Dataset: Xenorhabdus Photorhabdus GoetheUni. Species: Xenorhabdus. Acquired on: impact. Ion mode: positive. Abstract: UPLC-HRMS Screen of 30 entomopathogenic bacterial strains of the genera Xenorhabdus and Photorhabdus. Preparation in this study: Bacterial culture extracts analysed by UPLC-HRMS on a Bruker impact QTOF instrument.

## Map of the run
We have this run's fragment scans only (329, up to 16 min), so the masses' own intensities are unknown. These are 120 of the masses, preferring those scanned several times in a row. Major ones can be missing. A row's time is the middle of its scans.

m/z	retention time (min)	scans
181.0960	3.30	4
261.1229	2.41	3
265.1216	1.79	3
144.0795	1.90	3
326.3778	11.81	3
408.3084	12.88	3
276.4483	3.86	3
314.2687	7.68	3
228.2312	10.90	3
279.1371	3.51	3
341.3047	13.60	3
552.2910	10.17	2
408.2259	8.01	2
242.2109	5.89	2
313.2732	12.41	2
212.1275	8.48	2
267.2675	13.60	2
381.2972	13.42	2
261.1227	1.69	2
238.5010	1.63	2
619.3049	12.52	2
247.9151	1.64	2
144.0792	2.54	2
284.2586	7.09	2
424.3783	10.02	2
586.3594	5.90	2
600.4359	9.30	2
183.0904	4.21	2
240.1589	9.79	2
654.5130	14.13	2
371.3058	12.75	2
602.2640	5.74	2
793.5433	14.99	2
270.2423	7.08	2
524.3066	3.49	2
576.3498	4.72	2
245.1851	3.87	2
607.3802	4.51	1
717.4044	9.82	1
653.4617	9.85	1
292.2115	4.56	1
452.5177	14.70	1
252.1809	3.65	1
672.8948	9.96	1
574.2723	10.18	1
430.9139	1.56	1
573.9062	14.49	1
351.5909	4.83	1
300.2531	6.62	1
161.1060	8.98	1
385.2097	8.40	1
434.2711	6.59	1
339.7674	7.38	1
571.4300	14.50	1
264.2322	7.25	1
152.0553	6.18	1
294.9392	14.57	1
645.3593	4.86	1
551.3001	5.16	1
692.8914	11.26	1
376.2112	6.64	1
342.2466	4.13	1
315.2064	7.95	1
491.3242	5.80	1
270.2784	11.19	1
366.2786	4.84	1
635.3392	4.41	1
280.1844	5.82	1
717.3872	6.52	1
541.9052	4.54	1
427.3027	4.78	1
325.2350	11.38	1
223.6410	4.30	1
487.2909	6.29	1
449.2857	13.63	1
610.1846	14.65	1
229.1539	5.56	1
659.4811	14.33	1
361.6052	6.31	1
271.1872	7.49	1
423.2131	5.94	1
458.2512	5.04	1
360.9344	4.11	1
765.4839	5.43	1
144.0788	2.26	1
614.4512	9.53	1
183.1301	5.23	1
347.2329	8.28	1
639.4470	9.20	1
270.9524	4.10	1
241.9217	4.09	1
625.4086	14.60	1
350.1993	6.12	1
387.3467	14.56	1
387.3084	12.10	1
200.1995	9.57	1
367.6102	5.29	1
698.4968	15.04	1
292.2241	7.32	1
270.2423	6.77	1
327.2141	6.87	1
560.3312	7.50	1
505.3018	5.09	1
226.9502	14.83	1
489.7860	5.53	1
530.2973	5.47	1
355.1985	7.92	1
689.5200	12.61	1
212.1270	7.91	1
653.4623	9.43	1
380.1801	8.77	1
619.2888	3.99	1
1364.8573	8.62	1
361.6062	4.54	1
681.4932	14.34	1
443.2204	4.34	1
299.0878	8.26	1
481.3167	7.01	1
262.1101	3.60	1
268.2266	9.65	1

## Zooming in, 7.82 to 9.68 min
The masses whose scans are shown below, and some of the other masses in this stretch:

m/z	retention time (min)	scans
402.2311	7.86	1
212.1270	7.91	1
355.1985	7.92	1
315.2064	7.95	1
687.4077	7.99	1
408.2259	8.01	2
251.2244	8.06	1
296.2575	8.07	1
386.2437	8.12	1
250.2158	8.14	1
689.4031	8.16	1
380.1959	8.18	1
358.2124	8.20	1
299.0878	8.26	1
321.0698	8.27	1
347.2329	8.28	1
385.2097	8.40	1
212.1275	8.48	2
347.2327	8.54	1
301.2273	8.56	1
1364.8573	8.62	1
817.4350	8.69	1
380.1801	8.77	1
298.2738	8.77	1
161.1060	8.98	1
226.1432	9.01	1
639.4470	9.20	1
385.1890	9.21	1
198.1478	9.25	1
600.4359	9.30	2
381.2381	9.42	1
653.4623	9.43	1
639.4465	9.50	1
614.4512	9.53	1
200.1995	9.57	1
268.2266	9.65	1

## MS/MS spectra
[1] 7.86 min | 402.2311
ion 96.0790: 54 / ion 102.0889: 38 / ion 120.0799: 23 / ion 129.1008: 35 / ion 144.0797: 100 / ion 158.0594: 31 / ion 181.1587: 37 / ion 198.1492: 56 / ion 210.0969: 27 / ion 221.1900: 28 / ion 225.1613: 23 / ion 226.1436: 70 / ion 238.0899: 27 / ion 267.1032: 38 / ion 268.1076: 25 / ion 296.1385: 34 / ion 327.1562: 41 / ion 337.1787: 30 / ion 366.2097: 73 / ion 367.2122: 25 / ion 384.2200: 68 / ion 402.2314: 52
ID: Level 4: C23H29F2N3O | [M+H]+.
Peak assignments: 402.2314 precursor; 384.2200 C23H28F2N3+ loss of H2O; 327.1562 C21H21F2O+ loss of C2H9N3; 296.1385 C19H19FNO+ loss of C4H11FN2; 268.1076 C17H15FNO+ loss of C6H15FN2; 221.1900 C15H25O+ loss of C8H5F2N3; 181.1587 C12H21O+; 158.0594 C10H8NO+; 129.1008 C6H13N2O+; 102.0889 C5H12NO+; 96.0790 C6H10N+

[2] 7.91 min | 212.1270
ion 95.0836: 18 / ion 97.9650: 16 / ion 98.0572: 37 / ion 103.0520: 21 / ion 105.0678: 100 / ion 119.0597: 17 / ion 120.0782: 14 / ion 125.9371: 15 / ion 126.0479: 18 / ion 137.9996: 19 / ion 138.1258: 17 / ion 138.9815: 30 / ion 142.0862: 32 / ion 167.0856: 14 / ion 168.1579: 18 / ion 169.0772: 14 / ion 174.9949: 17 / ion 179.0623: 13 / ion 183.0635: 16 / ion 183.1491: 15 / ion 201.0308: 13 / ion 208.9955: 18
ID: Best ion formula, uncertain: C11H18NO3+. Much of the strong signal is not assigned to this ion.

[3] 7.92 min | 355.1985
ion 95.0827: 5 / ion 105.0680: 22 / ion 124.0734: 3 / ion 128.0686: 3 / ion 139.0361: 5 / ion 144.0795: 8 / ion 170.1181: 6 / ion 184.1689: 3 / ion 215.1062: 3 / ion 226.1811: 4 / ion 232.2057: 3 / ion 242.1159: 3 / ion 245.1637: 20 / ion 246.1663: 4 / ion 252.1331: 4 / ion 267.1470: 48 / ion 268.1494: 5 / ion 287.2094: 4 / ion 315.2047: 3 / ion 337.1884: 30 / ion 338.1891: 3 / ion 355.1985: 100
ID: Best ion formula, uncertain: C21H27N2O3+.
Peak assignments: 355.1985 precursor; 337.1884 C21H25N2O2+ loss of H2O; 267.1470 C17H19N2O+ loss of C4H8O2; 252.1331 C17H18NO+ loss of C4H9NO2; 245.1637 C15H21N2O+ loss of C6H6O2; 242.1159 C15H16NO2+ loss of C6H11NO; 215.1062 C14H15O2+ loss of C7H12N2O; 184.1689 C11H22NO+ loss of C10H5NO2; 144.0795 C10H10N+; 139.0361 C7H7O3+; 128.0686 C6H10NO2+; 124.0734 C7H10NO+; 105.0680 C8H9+

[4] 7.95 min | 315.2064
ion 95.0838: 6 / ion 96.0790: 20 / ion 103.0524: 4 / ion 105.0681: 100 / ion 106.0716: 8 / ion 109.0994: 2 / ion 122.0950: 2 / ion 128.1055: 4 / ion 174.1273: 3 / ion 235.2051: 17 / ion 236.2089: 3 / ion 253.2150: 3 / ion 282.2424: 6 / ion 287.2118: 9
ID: Ranked ion formulas (unconfirmed): C19H27N2O2+ 0.32.

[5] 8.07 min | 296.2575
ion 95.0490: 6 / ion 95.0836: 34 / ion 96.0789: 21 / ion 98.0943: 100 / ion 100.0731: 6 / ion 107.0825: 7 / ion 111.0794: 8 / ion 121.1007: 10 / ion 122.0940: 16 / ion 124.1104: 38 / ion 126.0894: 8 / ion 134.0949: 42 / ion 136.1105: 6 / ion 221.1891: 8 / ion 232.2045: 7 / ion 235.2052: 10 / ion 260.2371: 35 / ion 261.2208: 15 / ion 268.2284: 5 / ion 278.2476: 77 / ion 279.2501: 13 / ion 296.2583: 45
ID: Composition C18H34NO2+; not identified further.
Peak assignments: 296.2583 precursor; 278.2476 C18H32NO+ loss of H2O; 261.2208 C18H29O+ loss of H2O + NH3; 260.2371 C18H30N+ loss of 2 H2O; 235.2052 C16H27O+ loss of C2H7NO; 232.2045 C16H26N+; 221.1891 C15H25O+ loss of C3H9NO; 136.1105 C9H14N+ loss of C9H20O2; 134.0949 C9H12N+; 126.0894 C7H12NO+ loss of C11H22O; 124.1104 C8H14N+ loss of C10H20O2; 122.0940 C8H12N+ loss of C10H22O2; 121.1007 C9H13+ loss of C9H21NO2; 111.0794 C7H11O+ loss of C11H23NO; 100.0731 C5H10NO+ loss of C13H24O; 98.0943 C6H12N+ loss of C12H22O2; 96.0789 C6H10N+; 95.0836 C7H11+; 95.0490 C6H7O+

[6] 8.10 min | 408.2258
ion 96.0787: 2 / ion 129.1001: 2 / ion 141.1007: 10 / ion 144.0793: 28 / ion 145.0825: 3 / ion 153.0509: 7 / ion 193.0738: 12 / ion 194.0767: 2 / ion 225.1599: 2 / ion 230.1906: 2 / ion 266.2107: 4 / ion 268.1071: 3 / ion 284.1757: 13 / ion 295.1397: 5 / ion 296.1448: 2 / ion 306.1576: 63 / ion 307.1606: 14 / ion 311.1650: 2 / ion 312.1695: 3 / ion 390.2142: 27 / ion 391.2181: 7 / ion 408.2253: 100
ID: Ranked ion formulas (unconfirmed): C22H29F3N3O+ 0.70. Top candidate: [M+H]+ of C22H28F3N3O. If C22H29F3N3O+: assigned ions: 390.2142 C22H27F3N3+, 312.1695 C20H23FNO+, 295.1397 C16H18F3N2+, 141.1007 C7H13N2O+. Precursor loses H2O to 390.2142.

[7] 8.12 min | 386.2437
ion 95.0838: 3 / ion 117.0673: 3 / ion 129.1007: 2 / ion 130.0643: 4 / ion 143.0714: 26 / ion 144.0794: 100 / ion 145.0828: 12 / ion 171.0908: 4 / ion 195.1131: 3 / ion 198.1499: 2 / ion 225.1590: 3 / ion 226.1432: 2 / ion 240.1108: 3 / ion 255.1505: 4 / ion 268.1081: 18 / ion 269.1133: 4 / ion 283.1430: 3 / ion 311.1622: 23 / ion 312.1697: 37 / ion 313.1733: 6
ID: Ranked ion formulas (unconfirmed): C22H32N3O3+ 0.21.

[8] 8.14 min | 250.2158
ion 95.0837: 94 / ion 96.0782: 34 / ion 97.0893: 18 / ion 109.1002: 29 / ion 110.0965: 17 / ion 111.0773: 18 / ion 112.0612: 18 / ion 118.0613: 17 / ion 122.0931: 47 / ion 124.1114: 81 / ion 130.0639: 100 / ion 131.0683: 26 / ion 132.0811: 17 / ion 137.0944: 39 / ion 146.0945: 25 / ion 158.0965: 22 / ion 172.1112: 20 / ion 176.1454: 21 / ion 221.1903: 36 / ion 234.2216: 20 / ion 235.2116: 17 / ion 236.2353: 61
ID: Best ion formula, uncertain: C16H28NO+.

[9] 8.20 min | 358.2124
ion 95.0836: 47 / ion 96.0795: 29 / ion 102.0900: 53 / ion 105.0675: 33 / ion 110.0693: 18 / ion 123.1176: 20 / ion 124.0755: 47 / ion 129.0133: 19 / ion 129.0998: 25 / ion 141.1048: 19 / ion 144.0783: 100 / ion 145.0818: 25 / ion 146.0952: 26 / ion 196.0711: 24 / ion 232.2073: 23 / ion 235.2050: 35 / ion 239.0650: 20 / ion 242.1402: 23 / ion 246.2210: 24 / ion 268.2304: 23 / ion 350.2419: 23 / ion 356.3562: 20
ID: Ranked ion formulas (unconfirmed): C20H28N3O3+ 0.12.

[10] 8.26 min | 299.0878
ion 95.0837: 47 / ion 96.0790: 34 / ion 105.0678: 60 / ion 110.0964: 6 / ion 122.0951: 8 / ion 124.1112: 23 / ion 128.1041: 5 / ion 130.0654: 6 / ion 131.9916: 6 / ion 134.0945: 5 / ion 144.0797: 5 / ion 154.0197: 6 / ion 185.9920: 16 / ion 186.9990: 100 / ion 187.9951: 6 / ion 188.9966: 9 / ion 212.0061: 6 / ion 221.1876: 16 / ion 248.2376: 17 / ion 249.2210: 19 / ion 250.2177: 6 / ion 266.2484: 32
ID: Ranked ion formulas (unconfirmed): C12H15N2O7+ 0.27. By mass alone: 110.0964 C7H12N+.

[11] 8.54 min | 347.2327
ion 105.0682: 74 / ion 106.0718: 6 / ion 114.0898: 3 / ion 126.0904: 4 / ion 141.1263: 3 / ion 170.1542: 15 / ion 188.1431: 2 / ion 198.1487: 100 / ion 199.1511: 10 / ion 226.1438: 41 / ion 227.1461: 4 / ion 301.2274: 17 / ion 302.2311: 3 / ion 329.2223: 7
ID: [M+H]+ of C20H30N2O3. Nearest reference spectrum Nevaltophin A, CCC(C)C(=O)C(=O)N(C)C(C(=O)NCCc1ccccc1)C(C)C; the fit is partial, so an isomer is as likely.
Peak assignments: 198.1487 C11H20NO2+ loss of C9H11NO; 170.1542 C10H20NO+ loss of C10H11NO2; 141.1263 C9H17O+; 126.0904 C7H12NO+; 114.0898 C6H12NO+; 105.0682 C8H9+

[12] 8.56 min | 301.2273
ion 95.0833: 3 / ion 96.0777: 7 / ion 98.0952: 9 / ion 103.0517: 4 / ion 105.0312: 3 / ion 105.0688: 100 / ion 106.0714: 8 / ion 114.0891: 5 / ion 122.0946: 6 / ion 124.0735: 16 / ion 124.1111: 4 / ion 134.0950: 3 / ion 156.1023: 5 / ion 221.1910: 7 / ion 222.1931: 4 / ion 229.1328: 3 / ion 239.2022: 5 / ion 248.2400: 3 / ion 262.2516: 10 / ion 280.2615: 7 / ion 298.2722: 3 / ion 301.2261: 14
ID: Ranked ion formulas (unconfirmed): C19H29N2O+ 0.21. By mass alone: 156.1023 C8H14NO2+, 98.0952 C6H12N+.

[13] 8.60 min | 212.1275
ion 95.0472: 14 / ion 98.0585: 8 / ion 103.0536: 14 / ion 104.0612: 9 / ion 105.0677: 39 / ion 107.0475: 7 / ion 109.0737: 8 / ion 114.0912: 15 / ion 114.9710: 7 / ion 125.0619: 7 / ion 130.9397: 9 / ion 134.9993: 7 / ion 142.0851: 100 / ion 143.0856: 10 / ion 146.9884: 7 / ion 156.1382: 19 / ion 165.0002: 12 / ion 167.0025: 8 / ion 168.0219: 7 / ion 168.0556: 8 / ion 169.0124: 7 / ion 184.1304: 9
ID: Best ion formula, uncertain: C11H18NO3+.
Peak assignments: 184.1304 C10H18NO2+ loss of CO; 156.1382 C9H18NO+ loss of C2O2; 142.0851 C7H12NO2+ loss of C4H6O; 114.0912 C6H12NO+ loss of C5H6O2; 107.0475 C7H7O+ loss of C4H11NO2; 105.0677 C8H9+ loss of C3H9NO3; 103.0536 C8H7+; 98.0585 C5H8NO+ loss of C6H10O2; 95.0472 C6H7O+ loss of C5H11NO2

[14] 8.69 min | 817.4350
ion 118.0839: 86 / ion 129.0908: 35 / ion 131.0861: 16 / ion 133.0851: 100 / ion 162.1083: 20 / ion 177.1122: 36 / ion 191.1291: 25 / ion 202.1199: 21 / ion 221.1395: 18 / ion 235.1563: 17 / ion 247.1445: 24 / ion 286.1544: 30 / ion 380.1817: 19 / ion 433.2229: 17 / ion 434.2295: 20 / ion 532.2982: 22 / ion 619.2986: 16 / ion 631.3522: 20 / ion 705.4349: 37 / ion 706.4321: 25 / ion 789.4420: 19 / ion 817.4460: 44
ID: Precursor loses CO to 789.4420. By mass alone: 118.0839 C5H12NO2+.

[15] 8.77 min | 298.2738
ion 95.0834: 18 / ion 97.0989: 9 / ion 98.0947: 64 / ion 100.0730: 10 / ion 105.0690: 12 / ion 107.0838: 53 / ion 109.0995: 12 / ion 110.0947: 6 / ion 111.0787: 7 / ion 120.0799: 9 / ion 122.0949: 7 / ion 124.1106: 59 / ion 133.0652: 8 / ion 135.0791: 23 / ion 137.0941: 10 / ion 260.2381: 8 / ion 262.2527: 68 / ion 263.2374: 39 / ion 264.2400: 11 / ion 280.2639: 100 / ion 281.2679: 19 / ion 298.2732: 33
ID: C18H36NO2+; most likely C18H35NO2 as [M+H]+. No structure assigned.
Possible structures for C18H35NO2 [M+H]+ (probability): Streptoaminal-9n, CCCCCCCCCC1CC(O)CC2(CCCCN2)O1 6%; Streptoaminal-9i, CC(C)CCCCCCC1CC(O)CC2(CCCCN2)O1 5%; none of these 89%
Peak assignments: 298.2732 precursor; 280.2639 C18H34NO+ loss of H2O; 263.2374 C18H31O+ loss of H2O + NH3; 262.2527 C18H32N+ loss of 2 H2O; 137.0941 C9H13O+; 135.0791 C9H11O+; 124.1106 C8H14N+ loss of C10H22O2; 122.0949 C8H12N+; 120.0799 C8H10N+; 111.0787 C7H11O+ loss of C11H25NO; 110.0947 C7H12N+ loss of C11H24O2; 109.0995 C8H13+ loss of C10H23NO2; 107.0838 C8H11+; 105.0690 C8H9+; 100.0730 C5H10NO+ loss of C13H26O; 98.0947 C6H12N+; 97.0989 C7H13+; 95.0834 C7H11+

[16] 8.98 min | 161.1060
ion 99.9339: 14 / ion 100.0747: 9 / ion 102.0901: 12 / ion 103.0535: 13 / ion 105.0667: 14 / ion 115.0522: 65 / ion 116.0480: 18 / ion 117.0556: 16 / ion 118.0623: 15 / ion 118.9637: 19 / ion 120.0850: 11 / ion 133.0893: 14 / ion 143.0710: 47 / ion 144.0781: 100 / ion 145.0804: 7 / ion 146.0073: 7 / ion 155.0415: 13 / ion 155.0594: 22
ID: C10H13N2+; most likely C10H12N2 as [M+H]+. No structure assigned. Likely class: Indoles and derivatives. This scan alone may not settle the call.
Possible structures for C10H12N2 [M+H]+ (probability): Tryptamine, NCCc1c[nH]c2ccccc12 19%; Anatabine, C1=CCC(c2cccnc2)NC1 6%; (4-methyl-1H-indol-7-yl)methanamine, Cc1ccc(CN)c2[nH]ccc12 4%; none of these 71%
Peak assignments: 144.0781 C10H10N+ loss of NH3; 118.0623 C8H8N+ loss of C2H5N; 116.0480 C8H6N+ loss of C2H7N; 115.0522 C9H7+ loss of CH6N2; 103.0535 C8H7+ loss of C2H6N2

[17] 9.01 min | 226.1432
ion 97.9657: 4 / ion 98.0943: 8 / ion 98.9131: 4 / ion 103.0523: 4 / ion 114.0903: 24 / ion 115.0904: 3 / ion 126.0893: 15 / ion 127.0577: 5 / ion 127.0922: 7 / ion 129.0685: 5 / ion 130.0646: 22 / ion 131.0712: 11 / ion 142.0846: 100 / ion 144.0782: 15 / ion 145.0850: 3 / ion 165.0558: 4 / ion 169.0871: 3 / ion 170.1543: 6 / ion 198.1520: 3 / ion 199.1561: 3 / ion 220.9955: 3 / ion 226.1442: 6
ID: C12H20NO3+; most likely C12H19NO3 as [M+H]+. No structure assigned.
Peak assignments: 226.1442 precursor; 170.1543 C10H20NO+ loss of C2O2; 144.0782 C10H10N+; 142.0846 C7H12NO2+ loss of C5H8O; 130.0646 C9H8N+; 129.0685 C10H9+; 126.0893 C7H12NO+ loss of C5H8O2; 114.0903 C6H12NO+ loss of C6H8O2; 98.0943 C6H12N+ loss of C6H8O3

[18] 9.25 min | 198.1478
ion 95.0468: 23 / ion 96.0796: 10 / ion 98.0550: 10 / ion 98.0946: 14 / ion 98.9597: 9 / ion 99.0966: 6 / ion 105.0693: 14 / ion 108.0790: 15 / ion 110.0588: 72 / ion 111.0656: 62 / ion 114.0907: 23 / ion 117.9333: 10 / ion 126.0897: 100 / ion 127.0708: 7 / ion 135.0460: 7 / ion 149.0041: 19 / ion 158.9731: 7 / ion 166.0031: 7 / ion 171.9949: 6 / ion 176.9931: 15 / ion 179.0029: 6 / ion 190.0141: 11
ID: Composition C11H20NO2+; not identified further.
Possible structures for C11H19NO2 [M+H]+ (probability): 1-(1-hydroxy-2-methylpropyl)-2,2-dimethylpyridin-4-ol, CC(C)C(O)N1C=CC(O)=CC1(C)C 8%; CCCC1OCC2(CN3CCC2C3)O1 3%; none of these 89%
Peak assignments: 126.0897 C7H12NO+ loss of C4H8O; 114.0907 C6H12NO+ loss of C5H8O; 110.0588 C6H8NO+ loss of C5H12O; 108.0790 C7H10N+ loss of C4H10O2; 105.0693 C8H9+; 98.0946 C6H12N+ loss of C5H8O2; 96.0796 C6H10N+ loss of C5H10O2; 95.0468 C6H7O+ loss of C5H13NO

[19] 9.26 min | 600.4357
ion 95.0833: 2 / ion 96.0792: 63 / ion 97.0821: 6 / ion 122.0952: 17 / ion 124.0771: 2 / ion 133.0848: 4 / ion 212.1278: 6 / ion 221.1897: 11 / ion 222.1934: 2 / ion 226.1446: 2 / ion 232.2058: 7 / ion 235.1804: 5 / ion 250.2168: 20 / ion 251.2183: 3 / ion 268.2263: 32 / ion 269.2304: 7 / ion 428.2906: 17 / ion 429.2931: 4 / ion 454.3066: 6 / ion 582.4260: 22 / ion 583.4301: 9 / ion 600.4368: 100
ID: Ranked ion formulas (unconfirmed): C35H58N3O5+ 0.35. Precursor loses H2O to 582.4260.

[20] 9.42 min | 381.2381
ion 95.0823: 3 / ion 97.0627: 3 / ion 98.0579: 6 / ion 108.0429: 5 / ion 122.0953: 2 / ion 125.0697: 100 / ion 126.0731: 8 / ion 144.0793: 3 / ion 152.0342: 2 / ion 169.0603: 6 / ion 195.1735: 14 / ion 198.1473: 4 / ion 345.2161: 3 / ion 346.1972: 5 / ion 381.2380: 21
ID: Ranked ion formulas (unconfirmed): C20H33N2O5+ 0.11.

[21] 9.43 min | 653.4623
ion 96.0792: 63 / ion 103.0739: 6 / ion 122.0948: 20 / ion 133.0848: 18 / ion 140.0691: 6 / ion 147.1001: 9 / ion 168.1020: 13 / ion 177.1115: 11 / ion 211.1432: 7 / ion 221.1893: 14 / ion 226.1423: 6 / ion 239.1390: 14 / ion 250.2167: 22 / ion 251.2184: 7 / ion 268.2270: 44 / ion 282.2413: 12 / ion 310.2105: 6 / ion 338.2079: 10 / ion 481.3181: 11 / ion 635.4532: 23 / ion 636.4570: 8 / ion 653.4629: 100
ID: Ranked ion formulas (unconfirmed): C38H61N4O5+ 0.19; C43H61N2O3+ 0.09. Precursor loses H2O to 635.4532.

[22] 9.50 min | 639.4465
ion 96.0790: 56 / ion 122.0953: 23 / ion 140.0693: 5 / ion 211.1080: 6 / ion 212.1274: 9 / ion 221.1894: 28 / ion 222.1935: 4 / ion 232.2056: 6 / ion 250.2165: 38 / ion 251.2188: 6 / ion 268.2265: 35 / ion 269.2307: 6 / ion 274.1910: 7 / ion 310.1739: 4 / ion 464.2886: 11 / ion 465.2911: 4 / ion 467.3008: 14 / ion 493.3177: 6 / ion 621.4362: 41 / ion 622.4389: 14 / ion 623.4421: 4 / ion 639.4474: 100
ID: Ranked ion formulas (unconfirmed): C42H59N2O3+ 0.37; C37H59N4O5+ 0.16. Precursor loses H2O to 621.4362.

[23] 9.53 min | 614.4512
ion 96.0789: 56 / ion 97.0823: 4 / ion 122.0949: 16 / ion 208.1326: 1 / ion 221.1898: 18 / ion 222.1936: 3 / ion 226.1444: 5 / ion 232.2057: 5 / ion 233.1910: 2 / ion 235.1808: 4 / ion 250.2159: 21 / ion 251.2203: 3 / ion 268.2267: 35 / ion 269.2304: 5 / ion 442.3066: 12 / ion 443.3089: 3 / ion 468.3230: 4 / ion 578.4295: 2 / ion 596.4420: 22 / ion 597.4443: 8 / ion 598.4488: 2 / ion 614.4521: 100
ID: Ranked ion formulas (unconfirmed): C34H65NO6P+ 0.75; C36H60N3O5+ 0.24. Top candidate: [M+H]+ of C34H64NO6P. If C34H65NO6P+: assigned product ions: 596.4420 C34H63NO5P+, 442.3066 C24H45NO4P+, 268.2267 C16H30NO2+, 250.2159 C16H28NO+, 232.2057 C16H26N+, 221.1898 C15H25O+, 122.0949 C8H12N+, 96.0789 C6H10N+. Precursor loses H2O to 596.4420.

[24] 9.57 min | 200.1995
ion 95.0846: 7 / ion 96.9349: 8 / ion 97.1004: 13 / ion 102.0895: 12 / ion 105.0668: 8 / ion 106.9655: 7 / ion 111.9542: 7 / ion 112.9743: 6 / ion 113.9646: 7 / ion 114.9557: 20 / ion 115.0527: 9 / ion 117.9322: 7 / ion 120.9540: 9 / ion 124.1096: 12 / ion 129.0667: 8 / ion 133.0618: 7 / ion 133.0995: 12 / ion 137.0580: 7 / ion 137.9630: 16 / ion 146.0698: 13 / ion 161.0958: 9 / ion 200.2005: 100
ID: Best ion formula, uncertain: C12H26NO+. This scan alone may not settle the call.

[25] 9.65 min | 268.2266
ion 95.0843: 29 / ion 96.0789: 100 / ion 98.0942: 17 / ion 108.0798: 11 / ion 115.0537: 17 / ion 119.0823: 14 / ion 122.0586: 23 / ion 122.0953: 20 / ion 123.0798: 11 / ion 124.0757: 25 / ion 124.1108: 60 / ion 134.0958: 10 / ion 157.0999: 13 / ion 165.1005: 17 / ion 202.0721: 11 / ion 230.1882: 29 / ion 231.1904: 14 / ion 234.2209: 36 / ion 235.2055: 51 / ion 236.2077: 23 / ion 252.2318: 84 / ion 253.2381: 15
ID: Composition C16H30NO2+; not identified further.
Peak assignments: 134.0958 C9H12N+; 124.1108 C8H14N+ loss of C8H16O2; 124.0757 C7H10NO+ loss of C9H20O; 123.0798 C8H11O+ loss of C8H19NO; 122.0953 C8H12N+ loss of C8H18O2; 122.0586 C7H8NO+; 115.0537 C9H7+; 108.0798 C7H10N+ loss of C9H20O2; 98.0942 C6H12N+ loss of C10H18O2; 96.0789 C6H10N+ loss of C10H20O2; 95.0843 C7H11+ loss of C9H19NO2

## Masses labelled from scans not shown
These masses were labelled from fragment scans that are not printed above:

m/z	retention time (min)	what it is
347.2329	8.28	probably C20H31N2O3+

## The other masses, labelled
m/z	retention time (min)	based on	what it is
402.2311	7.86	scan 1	probably C23H29F2N3O [M+H]+
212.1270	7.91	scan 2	tentatively C11H18NO3+ (the spectrum may be mixed)
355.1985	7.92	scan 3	tentatively C21H27N2O3+
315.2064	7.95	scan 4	not assigned
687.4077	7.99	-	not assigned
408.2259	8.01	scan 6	not assigned
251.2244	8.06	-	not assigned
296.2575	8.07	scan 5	C18H34NO2+
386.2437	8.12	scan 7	not assigned
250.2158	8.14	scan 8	tentatively C16H28NO+
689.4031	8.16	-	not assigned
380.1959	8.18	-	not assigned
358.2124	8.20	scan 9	not assigned
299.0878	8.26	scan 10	not assigned
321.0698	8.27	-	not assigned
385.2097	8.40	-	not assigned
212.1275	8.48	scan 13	tentatively C11H18NO3+
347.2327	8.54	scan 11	tentatively Nevaltophin A or an isomer, C20H30N2O3 [M+H]+
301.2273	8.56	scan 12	not assigned
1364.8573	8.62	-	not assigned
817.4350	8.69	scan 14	not assigned
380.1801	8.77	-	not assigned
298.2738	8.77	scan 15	probably C18H35NO2 [M+H]+
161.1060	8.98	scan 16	probably C10H12N2 [M+H]+
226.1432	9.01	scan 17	probably C12H19NO3 [M+H]+
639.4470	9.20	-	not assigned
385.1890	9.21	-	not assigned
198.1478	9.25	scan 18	C11H20NO2+
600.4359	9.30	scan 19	not assigned
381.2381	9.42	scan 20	not assigned
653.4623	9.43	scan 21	not assigned
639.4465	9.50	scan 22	not assigned
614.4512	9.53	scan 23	not assigned
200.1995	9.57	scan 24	tentatively C12H26NO+
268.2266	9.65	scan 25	C16H30NO2+